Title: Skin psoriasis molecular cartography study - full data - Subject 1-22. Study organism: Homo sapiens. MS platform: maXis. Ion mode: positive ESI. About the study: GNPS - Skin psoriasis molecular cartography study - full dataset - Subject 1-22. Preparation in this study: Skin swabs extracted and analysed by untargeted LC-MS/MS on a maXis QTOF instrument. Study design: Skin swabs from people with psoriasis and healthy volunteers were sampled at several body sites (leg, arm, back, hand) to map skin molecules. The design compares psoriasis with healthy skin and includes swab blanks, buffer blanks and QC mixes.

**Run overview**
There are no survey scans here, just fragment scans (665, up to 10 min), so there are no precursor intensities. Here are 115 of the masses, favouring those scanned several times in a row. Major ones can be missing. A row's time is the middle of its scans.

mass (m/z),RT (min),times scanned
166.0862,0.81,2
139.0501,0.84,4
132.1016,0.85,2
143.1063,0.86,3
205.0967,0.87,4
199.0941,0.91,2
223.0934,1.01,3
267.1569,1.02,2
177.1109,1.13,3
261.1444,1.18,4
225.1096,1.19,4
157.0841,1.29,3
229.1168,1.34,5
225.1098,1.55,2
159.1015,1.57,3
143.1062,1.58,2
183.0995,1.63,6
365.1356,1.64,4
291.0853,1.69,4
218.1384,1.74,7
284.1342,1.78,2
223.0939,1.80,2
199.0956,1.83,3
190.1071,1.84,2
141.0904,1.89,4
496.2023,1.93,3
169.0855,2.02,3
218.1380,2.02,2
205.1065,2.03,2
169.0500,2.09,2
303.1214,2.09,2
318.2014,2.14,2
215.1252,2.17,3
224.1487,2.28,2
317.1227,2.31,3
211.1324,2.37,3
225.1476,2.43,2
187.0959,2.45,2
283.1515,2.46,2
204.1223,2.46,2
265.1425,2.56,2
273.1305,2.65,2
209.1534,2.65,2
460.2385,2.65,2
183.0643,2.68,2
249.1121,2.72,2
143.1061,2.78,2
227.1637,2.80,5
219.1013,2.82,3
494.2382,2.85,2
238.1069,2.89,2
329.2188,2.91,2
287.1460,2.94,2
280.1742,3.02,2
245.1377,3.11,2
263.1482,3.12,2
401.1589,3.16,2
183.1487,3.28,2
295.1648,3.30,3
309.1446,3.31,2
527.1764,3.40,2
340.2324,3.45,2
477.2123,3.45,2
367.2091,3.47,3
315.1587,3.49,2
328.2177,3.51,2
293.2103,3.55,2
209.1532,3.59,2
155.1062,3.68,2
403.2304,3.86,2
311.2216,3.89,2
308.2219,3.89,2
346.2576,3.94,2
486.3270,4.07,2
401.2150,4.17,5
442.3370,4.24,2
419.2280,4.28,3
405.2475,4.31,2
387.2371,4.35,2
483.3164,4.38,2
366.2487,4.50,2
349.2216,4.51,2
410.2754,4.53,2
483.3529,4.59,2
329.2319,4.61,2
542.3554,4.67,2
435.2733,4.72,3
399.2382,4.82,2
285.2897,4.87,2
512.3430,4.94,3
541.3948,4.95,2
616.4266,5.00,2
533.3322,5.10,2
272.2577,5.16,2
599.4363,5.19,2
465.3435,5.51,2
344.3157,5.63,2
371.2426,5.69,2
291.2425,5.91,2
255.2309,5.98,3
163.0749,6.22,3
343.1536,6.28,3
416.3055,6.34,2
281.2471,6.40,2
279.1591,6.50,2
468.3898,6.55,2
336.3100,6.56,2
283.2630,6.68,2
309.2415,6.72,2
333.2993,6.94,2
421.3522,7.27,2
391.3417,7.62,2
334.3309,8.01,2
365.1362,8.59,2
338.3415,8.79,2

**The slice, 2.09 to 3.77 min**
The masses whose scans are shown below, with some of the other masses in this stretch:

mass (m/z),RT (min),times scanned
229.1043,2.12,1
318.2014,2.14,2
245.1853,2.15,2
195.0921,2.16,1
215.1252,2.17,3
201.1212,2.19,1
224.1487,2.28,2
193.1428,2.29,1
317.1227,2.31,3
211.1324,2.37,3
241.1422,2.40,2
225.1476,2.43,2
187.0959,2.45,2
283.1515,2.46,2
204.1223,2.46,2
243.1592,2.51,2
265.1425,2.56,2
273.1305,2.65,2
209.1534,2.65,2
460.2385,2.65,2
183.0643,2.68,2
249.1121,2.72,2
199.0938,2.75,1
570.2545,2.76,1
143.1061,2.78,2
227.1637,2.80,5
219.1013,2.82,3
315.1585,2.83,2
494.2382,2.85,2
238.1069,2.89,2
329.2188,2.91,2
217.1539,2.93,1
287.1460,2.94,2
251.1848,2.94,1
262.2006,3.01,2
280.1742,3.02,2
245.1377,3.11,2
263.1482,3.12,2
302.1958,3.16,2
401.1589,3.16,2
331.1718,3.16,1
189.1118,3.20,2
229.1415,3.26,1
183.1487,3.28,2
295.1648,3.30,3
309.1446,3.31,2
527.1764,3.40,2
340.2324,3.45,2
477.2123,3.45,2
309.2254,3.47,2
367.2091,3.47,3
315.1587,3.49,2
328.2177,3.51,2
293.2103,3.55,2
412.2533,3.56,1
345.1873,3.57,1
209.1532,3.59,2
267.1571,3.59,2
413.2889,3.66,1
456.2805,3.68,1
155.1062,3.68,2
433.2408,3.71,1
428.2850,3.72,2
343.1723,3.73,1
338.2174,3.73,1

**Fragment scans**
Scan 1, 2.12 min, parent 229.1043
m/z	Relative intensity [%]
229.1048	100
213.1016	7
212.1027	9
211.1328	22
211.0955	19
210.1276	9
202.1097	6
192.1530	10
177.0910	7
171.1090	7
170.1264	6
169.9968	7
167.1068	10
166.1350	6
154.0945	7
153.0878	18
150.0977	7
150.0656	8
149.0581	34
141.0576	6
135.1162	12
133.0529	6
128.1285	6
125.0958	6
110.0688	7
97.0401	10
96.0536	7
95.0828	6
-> Formula: undetermined. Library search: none.

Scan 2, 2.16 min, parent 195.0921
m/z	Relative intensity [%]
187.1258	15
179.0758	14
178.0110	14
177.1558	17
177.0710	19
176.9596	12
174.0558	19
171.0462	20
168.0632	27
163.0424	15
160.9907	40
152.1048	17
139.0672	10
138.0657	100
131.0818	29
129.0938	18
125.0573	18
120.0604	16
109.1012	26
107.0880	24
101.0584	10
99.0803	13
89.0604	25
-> Losses from the precursor: C2H5NO2 to 120.0604. By mass alone: 109.1012 C8H13+, 89.0604 C4H9O2+. Commonly read as 89.0604 (polyethylene glycol unit), though other structures fit. Formula: undetermined. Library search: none.

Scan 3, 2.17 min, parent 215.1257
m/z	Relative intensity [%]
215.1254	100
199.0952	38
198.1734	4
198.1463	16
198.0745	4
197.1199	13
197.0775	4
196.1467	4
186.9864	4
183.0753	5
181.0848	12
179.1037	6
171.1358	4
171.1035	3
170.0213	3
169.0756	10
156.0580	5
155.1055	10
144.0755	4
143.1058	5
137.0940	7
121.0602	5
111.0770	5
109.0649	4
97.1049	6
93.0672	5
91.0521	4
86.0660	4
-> Losses from the precursor: 2 H2O to 179.1037, CO2 to 171.1358, C2H4O2 to 155.1055. By mass alone: 144.0755 C5H10N3O2+. Formula: undetermined. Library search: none.

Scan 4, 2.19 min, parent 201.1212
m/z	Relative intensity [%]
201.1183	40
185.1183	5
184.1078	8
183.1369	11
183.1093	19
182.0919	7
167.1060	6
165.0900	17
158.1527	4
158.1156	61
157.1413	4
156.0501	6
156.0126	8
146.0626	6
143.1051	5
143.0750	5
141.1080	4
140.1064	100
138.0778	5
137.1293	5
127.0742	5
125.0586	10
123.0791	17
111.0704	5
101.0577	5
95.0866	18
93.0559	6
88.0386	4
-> Losses from the precursor: H2O to 183.1093, HNCO to 158.1156. Formula: undetermined. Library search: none.

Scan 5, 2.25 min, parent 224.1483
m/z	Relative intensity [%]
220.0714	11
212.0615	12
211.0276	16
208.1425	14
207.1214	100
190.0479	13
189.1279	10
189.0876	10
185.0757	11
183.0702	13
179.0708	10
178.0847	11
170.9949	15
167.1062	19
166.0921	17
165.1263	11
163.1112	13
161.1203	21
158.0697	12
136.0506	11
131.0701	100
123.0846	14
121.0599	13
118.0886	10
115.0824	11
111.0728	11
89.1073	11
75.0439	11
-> Tentative composition C9H22NO5+.

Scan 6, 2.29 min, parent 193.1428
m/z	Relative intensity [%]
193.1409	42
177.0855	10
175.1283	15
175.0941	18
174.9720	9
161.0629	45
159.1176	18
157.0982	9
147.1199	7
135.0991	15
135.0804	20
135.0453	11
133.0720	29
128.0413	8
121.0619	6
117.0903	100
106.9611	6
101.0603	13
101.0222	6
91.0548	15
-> Tentative composition C9H21O4+.

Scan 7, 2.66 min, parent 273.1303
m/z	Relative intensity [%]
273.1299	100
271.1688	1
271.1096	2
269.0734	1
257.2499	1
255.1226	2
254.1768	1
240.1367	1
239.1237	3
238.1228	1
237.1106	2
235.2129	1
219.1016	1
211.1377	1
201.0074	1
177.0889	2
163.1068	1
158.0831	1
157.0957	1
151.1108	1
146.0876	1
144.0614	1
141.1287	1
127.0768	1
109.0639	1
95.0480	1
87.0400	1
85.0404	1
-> By mass alone: 163.1068 C6H15N2O3+. Formula: undetermined. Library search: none.

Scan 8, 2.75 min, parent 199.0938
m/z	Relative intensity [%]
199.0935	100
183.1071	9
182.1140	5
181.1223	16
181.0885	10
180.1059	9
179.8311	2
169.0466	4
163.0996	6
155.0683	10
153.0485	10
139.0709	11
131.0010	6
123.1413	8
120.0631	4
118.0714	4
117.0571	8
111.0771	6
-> Tentative composition C8H16NaO4+.

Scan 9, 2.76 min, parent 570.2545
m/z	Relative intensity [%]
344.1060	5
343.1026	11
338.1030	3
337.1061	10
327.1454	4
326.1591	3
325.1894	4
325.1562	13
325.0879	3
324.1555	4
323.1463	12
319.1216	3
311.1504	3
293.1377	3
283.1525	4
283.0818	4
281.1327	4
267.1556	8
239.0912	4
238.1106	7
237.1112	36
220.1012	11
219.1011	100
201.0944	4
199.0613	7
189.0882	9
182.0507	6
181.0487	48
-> Tentatively COc1cc2c(cc1OC1OC(CO)C(O)C(O)C1O)C(c1cc(OC)c(O)c(OC)c1)C(CO)C(CO)C2 or a related isomer (C27H36O12, [M+NH4]+). (p = 0.50).
Peak assignments:
343.1026 C15H19O9+
323.1463 C17H23O6+
237.1112 C13H17O4+
219.1011 C13H15O3+
181.0487 C9H9O4+

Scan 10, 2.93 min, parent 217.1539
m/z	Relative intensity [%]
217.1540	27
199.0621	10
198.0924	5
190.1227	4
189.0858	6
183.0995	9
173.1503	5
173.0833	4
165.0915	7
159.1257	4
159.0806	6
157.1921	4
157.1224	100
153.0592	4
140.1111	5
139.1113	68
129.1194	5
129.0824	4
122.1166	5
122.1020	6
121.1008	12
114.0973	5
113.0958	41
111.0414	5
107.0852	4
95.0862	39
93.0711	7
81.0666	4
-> Tentative composition C10H21N2O3+. (p = 0.72).
Peak assignments:
217.1540 C10H21N2O3+ (precursor)
157.1224 C9H17O2+
139.1113 C9H15O+
121.1008 C9H13+
113.0958 C7H13O+
107.0852 C8H11+
95.0862 C7H11+

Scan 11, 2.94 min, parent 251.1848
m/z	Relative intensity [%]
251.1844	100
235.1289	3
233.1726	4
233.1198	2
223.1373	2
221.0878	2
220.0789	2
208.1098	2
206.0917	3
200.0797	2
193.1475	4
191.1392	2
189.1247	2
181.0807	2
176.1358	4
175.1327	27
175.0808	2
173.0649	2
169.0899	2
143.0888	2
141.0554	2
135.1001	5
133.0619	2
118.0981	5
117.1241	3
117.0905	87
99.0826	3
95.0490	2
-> Candidate ion formulas, none certain: C12H27O5+, score 0.86. Top candidate: [M+H]+ of C12H26O5. Assuming C12H27O5+: assigned ions: 233.1726 C12H25O4+, 175.1327 C9H19O3+, 135.1001 C6H15O3+, 117.0905 C6H13O2+. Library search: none.

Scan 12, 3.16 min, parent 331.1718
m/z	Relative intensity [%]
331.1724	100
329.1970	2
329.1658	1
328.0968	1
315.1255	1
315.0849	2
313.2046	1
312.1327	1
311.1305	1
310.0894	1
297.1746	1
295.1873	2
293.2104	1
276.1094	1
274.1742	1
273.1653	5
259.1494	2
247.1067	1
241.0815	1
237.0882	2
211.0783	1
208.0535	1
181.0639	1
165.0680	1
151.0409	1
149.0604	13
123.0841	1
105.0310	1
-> Ion C14H28NaO7+, likely [M+Na]+ of C14H28O7; structure open. Another ion of the same compound would help confirm this. (p = 0.80).
Peak assignments:
331.1724 C14H28NaO7+ (precursor)
273.1653 C12H26NaO5+
259.1494 C11H24NaO5+
149.0604 C9H9O2+

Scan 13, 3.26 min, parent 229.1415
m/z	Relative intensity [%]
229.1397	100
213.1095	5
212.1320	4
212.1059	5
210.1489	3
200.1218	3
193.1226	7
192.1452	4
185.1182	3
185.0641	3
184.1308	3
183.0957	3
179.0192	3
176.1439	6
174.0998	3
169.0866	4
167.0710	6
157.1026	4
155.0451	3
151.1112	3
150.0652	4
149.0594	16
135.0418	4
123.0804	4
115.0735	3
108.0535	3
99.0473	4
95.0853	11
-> By mass alone: 95.0853 C7H11+. Candidate ion formulas, none certain: C12H21O4+, score 0.21. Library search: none.

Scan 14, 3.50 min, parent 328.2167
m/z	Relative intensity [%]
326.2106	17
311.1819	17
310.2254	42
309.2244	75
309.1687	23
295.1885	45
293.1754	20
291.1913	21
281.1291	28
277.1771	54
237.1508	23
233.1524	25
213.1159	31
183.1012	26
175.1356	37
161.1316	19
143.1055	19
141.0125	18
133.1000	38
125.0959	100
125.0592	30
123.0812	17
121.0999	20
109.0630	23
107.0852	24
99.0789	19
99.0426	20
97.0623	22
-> By mass alone: 123.0812 C8H11O+, 107.0852 C8H11+. Formula: undetermined. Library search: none.

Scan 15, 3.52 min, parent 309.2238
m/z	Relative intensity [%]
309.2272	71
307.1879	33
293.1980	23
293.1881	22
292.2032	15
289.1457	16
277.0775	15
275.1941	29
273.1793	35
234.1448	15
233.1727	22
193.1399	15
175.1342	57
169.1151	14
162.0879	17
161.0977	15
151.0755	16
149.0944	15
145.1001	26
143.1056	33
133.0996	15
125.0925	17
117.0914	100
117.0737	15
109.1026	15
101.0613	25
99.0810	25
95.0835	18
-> By mass alone: 99.0810 C6H11O+. Formula: undetermined. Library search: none.

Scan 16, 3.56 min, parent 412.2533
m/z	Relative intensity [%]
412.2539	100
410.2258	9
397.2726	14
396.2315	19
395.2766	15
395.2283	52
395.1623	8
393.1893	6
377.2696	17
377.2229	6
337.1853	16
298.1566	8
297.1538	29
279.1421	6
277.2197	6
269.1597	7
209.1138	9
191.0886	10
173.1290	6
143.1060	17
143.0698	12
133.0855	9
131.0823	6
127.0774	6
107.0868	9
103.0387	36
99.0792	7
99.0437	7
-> Ion C18H38NO9+, likely [M+NH4]+ of C18H34O9; structure open. This scan alone may not settle the call. (p = 0.87).
Peak assignments:
412.2539 C18H38NO9+ (precursor)
395.2283 C18H35O9+
337.1853 C15H29O8+
297.1538 C12H25O8+
279.1421 C12H23O7+
269.1597 C11H25O7+
143.1060 C8H15O2+
143.0698 C7H11O3+
133.0855 C6H13O3+
103.0387 C4H7O3+
99.0792 C6H11O+
99.0437 C5H7O2+

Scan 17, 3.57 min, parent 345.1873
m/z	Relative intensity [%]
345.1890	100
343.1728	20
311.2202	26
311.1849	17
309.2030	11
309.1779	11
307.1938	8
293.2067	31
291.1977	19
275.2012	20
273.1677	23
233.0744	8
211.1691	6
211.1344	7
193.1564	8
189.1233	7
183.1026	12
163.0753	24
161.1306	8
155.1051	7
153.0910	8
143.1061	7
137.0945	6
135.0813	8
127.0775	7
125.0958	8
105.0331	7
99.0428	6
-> Tentative composition C15H30NaO7+. This scan alone may not settle the call.

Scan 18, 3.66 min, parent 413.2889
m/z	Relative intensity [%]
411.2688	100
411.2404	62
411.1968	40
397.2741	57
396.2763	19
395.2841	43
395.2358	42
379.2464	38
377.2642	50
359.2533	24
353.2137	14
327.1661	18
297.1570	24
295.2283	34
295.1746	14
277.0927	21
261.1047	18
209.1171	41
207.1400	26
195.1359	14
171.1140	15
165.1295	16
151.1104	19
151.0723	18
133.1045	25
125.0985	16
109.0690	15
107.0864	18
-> Tentative composition C23H41O6+. Much of the strong signal is not assigned to this ion.

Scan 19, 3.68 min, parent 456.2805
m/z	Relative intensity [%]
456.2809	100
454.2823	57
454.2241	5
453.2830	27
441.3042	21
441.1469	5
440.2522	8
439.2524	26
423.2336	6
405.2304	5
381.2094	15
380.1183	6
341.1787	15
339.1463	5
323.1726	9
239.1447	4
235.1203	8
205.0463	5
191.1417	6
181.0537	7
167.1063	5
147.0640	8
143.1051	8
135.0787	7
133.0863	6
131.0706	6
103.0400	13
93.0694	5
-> Losses from the precursor: NH3 to 439.2524. By mass alone: 133.0863 C6H13O3+, 131.0706 C6H11O3+, 93.0694 C7H9+. Formula: undetermined. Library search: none.

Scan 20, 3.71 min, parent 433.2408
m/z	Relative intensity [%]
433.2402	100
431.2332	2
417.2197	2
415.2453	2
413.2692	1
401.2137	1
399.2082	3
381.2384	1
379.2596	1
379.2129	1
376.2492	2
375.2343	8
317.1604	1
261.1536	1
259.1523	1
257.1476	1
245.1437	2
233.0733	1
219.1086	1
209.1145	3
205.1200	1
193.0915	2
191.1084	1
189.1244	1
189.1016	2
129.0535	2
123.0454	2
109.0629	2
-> Losses from the precursor: CH4O to 401.2137. Formula: undetermined. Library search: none.

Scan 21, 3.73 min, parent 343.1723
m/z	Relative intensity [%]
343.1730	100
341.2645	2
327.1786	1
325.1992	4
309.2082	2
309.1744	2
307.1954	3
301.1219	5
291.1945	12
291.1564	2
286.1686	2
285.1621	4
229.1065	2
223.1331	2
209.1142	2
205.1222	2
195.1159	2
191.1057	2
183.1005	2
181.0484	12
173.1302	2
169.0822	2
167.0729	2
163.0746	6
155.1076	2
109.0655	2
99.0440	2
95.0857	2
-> Ion formula C15H28NaO7+; adduct and structure open. Another ion of the same compound would help confirm this.

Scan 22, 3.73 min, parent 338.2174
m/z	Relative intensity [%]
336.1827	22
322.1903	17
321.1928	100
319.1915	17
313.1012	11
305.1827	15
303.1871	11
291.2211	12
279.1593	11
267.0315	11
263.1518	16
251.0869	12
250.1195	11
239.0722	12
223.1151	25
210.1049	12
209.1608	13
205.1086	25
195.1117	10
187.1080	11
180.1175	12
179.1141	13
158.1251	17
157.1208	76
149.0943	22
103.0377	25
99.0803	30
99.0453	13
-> Ion formula C15H32NO7+; adduct and structure open. This scan alone may not settle the call.

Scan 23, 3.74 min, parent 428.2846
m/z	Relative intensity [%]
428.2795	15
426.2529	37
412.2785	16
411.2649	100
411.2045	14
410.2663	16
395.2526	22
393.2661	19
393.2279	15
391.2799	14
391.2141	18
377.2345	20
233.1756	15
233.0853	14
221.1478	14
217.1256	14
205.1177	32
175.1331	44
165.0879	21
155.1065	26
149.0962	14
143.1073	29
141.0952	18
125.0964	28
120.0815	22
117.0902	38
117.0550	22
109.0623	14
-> Ion formula C19H42NO9+; adduct and structure open. This scan alone may not settle the call. Much of the strong signal is not assigned to this ion.

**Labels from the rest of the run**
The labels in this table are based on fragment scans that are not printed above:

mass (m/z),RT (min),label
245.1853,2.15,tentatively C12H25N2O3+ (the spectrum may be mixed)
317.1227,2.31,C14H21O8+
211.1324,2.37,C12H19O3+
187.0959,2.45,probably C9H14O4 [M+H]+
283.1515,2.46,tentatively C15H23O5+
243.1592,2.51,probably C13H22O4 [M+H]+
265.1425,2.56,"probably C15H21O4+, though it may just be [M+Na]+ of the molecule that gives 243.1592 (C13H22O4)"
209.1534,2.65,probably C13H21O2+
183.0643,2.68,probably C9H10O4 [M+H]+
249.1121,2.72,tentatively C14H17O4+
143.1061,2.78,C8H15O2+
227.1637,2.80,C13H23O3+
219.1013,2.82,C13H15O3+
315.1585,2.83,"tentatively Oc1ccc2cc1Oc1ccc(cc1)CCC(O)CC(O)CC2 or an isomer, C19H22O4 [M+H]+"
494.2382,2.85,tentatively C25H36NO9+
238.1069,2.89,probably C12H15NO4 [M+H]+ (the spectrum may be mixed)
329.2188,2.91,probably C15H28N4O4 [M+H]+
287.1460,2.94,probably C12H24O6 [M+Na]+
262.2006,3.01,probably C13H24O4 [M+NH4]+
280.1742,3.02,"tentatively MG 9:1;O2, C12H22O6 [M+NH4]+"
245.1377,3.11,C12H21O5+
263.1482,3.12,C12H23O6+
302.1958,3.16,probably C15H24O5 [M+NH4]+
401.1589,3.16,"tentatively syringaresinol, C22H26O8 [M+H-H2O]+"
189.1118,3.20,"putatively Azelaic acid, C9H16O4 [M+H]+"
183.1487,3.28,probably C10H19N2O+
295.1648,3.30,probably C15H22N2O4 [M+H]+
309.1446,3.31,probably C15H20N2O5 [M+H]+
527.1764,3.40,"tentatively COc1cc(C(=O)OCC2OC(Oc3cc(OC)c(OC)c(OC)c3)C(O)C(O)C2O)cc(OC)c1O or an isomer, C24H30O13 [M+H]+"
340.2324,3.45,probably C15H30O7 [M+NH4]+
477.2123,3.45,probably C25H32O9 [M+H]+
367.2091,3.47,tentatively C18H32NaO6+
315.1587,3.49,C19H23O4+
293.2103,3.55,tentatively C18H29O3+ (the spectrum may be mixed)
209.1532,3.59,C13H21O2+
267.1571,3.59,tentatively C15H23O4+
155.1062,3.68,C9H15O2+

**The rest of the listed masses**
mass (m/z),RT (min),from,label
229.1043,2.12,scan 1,unassigned
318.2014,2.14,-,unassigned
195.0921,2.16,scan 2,unassigned
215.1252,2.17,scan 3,unassigned
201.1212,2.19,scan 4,unassigned
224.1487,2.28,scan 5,tentatively C9H22NO5+
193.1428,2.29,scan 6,tentatively C9H21O4+
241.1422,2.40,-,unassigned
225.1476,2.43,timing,probably [M+H-H2O]+ of the molecule that gives 243.1592 (C13H22O4)
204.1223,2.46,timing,probably [M+NH4]+ of the molecule that gives 187.0959 (C9H14O4)
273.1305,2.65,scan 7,unassigned
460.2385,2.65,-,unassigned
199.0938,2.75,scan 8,tentatively C8H16NaO4+
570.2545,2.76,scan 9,"tentatively COc1cc2c(cc1OC1OC(CO)C(O)C(O)C1O)C(c1cc(OC)c(O)c(OC)c1)C(CO)C(CO)C2 or an isomer, C27H36O12 [M+NH4]+"
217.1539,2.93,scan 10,tentatively C10H21N2O3+
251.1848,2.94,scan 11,unassigned
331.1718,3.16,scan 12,probably C14H28O7 [M+Na]+
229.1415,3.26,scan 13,unassigned
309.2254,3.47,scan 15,unassigned
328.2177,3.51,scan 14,unassigned
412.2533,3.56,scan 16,probably C18H34O9 [M+NH4]+
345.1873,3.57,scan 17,tentatively C15H30NaO7+
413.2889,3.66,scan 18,tentatively C23H41O6+ (the spectrum may be mixed)
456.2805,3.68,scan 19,unassigned
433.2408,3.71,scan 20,unassigned
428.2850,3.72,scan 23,probably C19H42NO9+ (the spectrum may be mixed)
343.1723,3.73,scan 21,probably C15H28NaO7+
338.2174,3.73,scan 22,probably C15H32NO7+

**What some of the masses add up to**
- At 2.45 min, 2 masses probably come from one molecule, C9H14O4: 187.0959 [M+H]+ and 204.1223 [M+NH4]+.
- At 2.51 min, 2 masses probably come from one molecule, C13H22O4: 243.1592 [M+H]+ and 225.1476 [M+H-H2O]+.